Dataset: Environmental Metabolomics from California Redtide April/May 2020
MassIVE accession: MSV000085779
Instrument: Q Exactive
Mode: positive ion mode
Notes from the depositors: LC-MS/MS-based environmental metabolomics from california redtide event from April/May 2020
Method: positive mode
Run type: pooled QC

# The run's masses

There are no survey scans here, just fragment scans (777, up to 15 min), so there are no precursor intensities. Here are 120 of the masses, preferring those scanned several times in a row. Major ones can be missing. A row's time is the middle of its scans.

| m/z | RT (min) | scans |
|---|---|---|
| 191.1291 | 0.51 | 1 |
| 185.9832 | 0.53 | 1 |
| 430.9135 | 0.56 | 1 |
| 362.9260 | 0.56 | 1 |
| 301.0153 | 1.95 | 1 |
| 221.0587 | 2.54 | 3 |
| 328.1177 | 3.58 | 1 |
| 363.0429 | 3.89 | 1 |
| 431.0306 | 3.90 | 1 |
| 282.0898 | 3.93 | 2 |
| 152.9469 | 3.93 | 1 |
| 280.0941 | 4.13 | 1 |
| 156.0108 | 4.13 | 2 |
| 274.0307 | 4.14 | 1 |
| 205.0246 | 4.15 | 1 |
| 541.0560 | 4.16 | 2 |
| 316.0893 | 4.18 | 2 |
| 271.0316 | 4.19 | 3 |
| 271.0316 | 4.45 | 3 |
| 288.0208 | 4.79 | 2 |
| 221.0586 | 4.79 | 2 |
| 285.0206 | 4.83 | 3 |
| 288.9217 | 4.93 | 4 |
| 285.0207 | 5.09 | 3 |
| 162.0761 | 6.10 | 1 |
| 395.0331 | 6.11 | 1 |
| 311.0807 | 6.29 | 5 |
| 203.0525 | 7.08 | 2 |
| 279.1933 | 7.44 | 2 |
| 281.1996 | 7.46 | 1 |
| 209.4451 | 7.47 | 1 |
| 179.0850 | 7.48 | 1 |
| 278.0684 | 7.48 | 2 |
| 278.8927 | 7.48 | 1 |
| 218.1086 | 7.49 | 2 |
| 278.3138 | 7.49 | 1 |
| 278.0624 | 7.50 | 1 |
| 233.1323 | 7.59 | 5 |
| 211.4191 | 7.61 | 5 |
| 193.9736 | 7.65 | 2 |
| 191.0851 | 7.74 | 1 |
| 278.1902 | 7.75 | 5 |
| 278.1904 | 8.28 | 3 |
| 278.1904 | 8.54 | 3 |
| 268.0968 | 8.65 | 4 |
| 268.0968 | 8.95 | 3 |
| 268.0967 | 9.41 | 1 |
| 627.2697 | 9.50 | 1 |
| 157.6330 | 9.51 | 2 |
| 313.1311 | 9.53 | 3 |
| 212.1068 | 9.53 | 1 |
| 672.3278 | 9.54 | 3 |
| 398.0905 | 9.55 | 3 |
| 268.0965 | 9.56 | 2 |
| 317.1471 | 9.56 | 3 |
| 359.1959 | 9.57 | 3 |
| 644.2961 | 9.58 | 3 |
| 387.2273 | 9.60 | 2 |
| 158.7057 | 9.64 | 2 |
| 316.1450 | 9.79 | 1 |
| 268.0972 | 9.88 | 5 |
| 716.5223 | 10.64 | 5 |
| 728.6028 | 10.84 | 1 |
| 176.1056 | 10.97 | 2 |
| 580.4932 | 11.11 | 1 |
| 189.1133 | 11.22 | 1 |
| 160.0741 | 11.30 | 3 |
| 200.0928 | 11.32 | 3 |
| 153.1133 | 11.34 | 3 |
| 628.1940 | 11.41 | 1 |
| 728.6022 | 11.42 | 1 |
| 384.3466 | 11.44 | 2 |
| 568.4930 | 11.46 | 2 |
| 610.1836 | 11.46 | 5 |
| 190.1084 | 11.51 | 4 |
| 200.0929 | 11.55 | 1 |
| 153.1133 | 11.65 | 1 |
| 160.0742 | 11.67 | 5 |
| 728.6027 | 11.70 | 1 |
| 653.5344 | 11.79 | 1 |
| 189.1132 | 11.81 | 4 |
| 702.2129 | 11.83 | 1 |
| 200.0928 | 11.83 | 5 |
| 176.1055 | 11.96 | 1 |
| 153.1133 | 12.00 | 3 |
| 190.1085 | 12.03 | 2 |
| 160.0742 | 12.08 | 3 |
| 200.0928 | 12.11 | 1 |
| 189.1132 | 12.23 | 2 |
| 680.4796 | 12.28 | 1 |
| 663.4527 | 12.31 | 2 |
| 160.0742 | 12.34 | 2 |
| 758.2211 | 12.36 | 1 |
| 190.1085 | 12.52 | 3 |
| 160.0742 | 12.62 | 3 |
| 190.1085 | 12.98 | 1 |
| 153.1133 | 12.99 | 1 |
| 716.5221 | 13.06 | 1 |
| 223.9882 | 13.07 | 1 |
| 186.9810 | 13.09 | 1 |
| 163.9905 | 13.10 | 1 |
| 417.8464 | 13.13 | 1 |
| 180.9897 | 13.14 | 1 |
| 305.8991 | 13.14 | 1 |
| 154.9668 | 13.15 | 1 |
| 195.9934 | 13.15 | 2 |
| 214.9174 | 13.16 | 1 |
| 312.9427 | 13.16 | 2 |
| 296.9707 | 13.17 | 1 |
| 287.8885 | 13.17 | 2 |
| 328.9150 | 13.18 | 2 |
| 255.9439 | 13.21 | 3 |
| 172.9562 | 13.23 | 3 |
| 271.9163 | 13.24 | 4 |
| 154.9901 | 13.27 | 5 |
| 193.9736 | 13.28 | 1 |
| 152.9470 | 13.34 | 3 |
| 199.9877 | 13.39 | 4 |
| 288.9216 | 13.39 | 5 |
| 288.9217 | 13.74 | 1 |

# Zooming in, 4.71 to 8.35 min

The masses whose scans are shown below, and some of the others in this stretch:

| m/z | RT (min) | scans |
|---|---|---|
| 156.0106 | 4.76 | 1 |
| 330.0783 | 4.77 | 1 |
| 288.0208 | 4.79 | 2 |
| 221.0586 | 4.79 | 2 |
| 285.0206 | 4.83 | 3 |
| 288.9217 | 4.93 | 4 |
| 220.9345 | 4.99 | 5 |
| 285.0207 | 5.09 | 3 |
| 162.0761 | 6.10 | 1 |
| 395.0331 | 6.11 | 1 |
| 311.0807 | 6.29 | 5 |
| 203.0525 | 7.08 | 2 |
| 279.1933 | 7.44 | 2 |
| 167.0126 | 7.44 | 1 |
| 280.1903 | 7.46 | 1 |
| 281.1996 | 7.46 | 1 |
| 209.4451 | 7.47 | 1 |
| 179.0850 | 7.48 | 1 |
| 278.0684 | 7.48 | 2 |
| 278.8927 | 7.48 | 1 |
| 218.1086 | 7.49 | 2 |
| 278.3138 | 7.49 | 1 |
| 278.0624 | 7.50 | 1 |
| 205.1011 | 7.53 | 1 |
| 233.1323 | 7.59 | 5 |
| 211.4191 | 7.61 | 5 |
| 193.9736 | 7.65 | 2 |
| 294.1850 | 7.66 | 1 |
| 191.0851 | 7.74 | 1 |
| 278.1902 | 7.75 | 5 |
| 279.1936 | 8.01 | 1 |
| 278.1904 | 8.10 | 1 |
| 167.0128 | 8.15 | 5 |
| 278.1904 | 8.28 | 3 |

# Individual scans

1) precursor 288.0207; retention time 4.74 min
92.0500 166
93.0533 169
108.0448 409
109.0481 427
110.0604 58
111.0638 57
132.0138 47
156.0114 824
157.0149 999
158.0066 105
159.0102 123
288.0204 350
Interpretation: Ion formula C10H11ClN3O3S+; adduct and structure open.
Annotated peaks: 288.0204 C10H11ClN3O3S+ precursor | 159.0102 C4H5N3O2S+• | 156.0114 C6H6NO2S+ | 110.0604 C6H8NO+ | 108.0448 C6H6NO+ | 92.0500 C6H6N+

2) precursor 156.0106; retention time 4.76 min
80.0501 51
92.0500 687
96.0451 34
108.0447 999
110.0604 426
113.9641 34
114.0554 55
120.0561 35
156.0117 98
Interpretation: C6H6NO2S+; most likely C6H5NO2S as [M+H]+. No structure assigned.
Annotated peaks: 156.0117 C6H6NO2S+ precursor | 108.0447 C6H6NO+ | 92.0500 C6H6N+ | 80.0501 C5H6N+

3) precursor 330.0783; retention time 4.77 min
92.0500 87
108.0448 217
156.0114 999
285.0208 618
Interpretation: Neutral losses: C2H7N to 285.0208. Fragments with one fitting formula: 108.0448 C6H6NO+, 92.0500 C6H6N+. Formula: undetermined. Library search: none.

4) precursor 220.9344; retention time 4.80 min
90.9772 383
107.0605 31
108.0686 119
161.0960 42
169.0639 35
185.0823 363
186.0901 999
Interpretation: Likely inorganic or metal-containing ion. This scan alone may not settle the call.

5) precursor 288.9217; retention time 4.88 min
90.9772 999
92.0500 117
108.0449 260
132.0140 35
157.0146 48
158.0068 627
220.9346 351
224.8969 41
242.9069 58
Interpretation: Formula: undetermined. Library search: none.

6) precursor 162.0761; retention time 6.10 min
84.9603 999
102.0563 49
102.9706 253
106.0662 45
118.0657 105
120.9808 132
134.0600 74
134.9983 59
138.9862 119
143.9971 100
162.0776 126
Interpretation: Tentative composition C6H12NO4+. The call may need more than this one scan. Much of the strong signal is not assigned to this ion.

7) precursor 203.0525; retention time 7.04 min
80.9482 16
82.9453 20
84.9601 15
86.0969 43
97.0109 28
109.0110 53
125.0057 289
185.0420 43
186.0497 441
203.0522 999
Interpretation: [M+H]+ of C12H10OS; best candidate, uncertain: Diphenylsulfoxide, [O-][S+](c1ccccc1)c1ccccc1. Likely class: Benzene and substituted derivatives.
Annotated peaks: 203.0522 C12H11OS+ precursor | 186.0497 C12H10S+• | 185.0420 C12H9S+ | 125.0057 C6H5OS+ | 109.0110 C6H5S+ | 97.0109 C5H5S+
Candidates for C12H10OS [M+H]+, with the chance of each: Diphenylsulfoxide, [O-][S+](c1ccccc1)c1ccccc1, p=64% | not listed, p=36%

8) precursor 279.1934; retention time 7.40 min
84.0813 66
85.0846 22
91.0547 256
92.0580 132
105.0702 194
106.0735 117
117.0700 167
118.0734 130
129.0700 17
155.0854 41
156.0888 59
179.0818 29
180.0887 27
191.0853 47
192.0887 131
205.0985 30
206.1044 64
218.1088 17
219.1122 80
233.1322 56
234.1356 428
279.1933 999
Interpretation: Tentative composition C20H24N+. What was isolated is the M+1 isotope of that ion.

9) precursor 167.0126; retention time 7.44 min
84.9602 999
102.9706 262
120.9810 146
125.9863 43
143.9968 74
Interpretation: Likely inorganic or metal-containing ion.

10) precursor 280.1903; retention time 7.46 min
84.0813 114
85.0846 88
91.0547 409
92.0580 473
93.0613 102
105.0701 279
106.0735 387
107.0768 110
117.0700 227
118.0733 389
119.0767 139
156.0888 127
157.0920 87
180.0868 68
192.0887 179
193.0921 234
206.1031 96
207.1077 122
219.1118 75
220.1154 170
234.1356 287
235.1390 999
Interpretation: Fragments with one fitting formula: 117.0700 C9H9+, 105.0701 C8H9+, 91.0547 C7H7+, 84.0813 C5H10N+. Formula: undetermined. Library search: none.

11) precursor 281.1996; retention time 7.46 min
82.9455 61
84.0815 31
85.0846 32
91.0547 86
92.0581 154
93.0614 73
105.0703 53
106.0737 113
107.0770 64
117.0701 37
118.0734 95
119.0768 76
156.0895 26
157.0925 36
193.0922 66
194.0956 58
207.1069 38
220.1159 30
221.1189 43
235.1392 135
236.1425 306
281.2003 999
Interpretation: Neutral losses: C2H7N to 236.1425. Fragments with one fitting formula: 117.0701 C9H9+, 105.0703 C8H9+, 91.0547 C7H7+. Formula: undetermined. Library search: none.

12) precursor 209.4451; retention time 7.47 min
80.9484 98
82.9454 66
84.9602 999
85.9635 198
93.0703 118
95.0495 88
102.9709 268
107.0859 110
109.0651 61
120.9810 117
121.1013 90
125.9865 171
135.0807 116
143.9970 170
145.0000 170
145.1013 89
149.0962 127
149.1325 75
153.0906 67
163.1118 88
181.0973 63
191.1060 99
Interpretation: Formula: undetermined. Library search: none.

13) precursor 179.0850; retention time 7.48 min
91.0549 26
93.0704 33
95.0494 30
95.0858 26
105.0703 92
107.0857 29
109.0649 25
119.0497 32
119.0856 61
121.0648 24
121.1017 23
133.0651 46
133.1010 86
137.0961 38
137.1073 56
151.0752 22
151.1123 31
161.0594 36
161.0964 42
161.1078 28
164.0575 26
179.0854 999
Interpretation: Fragments with one fitting formula: 105.0703 C8H9+. Formula: undetermined. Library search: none.

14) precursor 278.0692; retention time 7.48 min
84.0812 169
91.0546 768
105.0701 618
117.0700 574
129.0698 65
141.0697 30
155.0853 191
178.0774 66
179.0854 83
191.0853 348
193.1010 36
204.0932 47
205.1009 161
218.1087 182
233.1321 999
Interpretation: Fragments with one fitting formula: 129.0698 C10H9+, 117.0700 C9H9+, 105.0701 C8H9+, 91.0546 C7H7+, 84.0812 C5H10N+. Formula: undetermined. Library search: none.

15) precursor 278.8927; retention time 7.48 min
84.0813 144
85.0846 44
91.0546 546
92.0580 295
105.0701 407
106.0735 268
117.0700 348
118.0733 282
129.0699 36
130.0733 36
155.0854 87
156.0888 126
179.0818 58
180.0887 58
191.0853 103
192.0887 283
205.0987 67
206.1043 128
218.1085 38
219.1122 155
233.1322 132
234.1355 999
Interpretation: Formula: undetermined. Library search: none.

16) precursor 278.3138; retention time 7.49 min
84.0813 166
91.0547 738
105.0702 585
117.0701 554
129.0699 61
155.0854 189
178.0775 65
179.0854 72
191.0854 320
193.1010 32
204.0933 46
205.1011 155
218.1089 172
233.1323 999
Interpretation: Formula: undetermined. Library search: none.

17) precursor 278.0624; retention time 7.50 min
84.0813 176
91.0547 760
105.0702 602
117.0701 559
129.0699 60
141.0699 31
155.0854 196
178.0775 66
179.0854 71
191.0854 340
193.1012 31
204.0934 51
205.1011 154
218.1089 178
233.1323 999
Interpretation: Fragments with one fitting formula: 91.0547 C7H7+, 84.0813 C5H10N+. Formula: undetermined. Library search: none.

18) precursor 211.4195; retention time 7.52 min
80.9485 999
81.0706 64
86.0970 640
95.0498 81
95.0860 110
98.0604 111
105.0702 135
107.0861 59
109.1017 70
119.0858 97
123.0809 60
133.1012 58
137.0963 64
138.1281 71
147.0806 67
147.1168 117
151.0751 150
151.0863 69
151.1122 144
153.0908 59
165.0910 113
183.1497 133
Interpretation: Formula: undetermined. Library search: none.

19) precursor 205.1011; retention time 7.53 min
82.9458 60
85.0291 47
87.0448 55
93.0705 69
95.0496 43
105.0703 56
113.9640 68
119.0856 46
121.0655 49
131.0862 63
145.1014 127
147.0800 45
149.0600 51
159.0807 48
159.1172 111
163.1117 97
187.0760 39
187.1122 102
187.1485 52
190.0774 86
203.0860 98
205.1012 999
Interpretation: Tentative composition C16H13+.

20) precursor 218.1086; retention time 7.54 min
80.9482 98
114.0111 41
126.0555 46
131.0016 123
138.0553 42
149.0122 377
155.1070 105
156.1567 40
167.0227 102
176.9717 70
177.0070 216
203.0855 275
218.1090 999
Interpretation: Fragments with one fitting formula: 155.1070 C9H15O2+. Formula: undetermined. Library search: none.

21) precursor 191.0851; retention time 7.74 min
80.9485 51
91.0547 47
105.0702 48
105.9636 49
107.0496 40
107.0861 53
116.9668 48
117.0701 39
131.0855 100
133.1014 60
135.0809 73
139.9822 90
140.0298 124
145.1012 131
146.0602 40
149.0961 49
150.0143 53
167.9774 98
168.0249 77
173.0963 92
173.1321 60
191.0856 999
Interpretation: Ion formula C15H11+; adduct and structure open. Possibly formed in the source.

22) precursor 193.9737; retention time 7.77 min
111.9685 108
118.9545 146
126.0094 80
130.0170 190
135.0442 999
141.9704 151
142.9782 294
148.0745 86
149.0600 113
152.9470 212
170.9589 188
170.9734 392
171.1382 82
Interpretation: Likely inorganic or metal-containing ion.

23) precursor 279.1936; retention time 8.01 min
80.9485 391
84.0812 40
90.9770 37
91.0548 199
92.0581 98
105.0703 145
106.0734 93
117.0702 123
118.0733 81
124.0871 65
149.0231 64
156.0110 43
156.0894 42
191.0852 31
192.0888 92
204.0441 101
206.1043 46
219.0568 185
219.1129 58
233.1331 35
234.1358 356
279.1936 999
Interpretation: Neutral losses: C2H7N to 234.1358. Fragments with one fitting formula: 124.0871 C6H10N3+, 84.0812 C5H10N+. Formula: undetermined. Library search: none.

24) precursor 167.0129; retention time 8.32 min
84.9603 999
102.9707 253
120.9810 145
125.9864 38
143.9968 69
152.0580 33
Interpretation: Likely inorganic or metal-containing ion.

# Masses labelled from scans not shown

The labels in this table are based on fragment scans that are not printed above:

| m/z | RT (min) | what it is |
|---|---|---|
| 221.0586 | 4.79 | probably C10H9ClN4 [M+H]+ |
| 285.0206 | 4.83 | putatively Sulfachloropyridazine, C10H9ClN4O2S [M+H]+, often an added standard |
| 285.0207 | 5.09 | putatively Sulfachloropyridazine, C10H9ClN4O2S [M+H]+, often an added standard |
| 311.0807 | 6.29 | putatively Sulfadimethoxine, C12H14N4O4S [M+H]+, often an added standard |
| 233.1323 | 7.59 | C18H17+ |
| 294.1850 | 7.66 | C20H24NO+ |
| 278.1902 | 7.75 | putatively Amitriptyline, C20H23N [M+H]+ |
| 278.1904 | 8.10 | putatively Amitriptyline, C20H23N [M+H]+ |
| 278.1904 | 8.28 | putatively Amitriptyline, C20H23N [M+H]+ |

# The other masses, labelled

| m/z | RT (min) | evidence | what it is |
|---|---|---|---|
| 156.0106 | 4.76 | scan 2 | probably C6H5NO2S [M+H]+ |
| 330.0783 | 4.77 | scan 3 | no label |
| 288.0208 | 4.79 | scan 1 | C10H11ClN3O3S+ |
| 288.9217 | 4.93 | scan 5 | no label |
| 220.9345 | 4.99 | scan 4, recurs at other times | probably an inorganic or metal-containing ion (perhaps background, or a peak's tail) |
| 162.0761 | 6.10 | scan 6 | tentatively C6H12NO4+ (the spectrum may be mixed) |
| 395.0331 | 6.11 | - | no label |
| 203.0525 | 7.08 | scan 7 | tentatively Diphenylsulfoxide, C12H10OS [M+H]+, usually a lab contaminant |
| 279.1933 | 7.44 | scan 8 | perhaps an isotope peak of C20H24N+ |
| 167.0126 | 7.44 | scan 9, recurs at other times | probably an inorganic or metal-containing ion (perhaps background, or a peak's tail) |
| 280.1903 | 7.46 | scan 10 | no label |
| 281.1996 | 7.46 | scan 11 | no label |
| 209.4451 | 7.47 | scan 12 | no label |
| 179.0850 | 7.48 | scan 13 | no label |
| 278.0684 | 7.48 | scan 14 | no label |
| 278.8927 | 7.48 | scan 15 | no label |
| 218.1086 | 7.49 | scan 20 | no label |
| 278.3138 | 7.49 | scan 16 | no label |
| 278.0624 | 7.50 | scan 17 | no label |
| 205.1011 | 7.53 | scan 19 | tentatively C16H13+ |
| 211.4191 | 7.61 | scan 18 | no label |
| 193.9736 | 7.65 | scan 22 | probably an inorganic or metal-containing ion |
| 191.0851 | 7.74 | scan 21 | probably C15H11+ |
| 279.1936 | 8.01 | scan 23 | no label |
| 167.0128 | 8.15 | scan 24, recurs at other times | probably an inorganic or metal-containing ion (perhaps background, or a peak's tail) |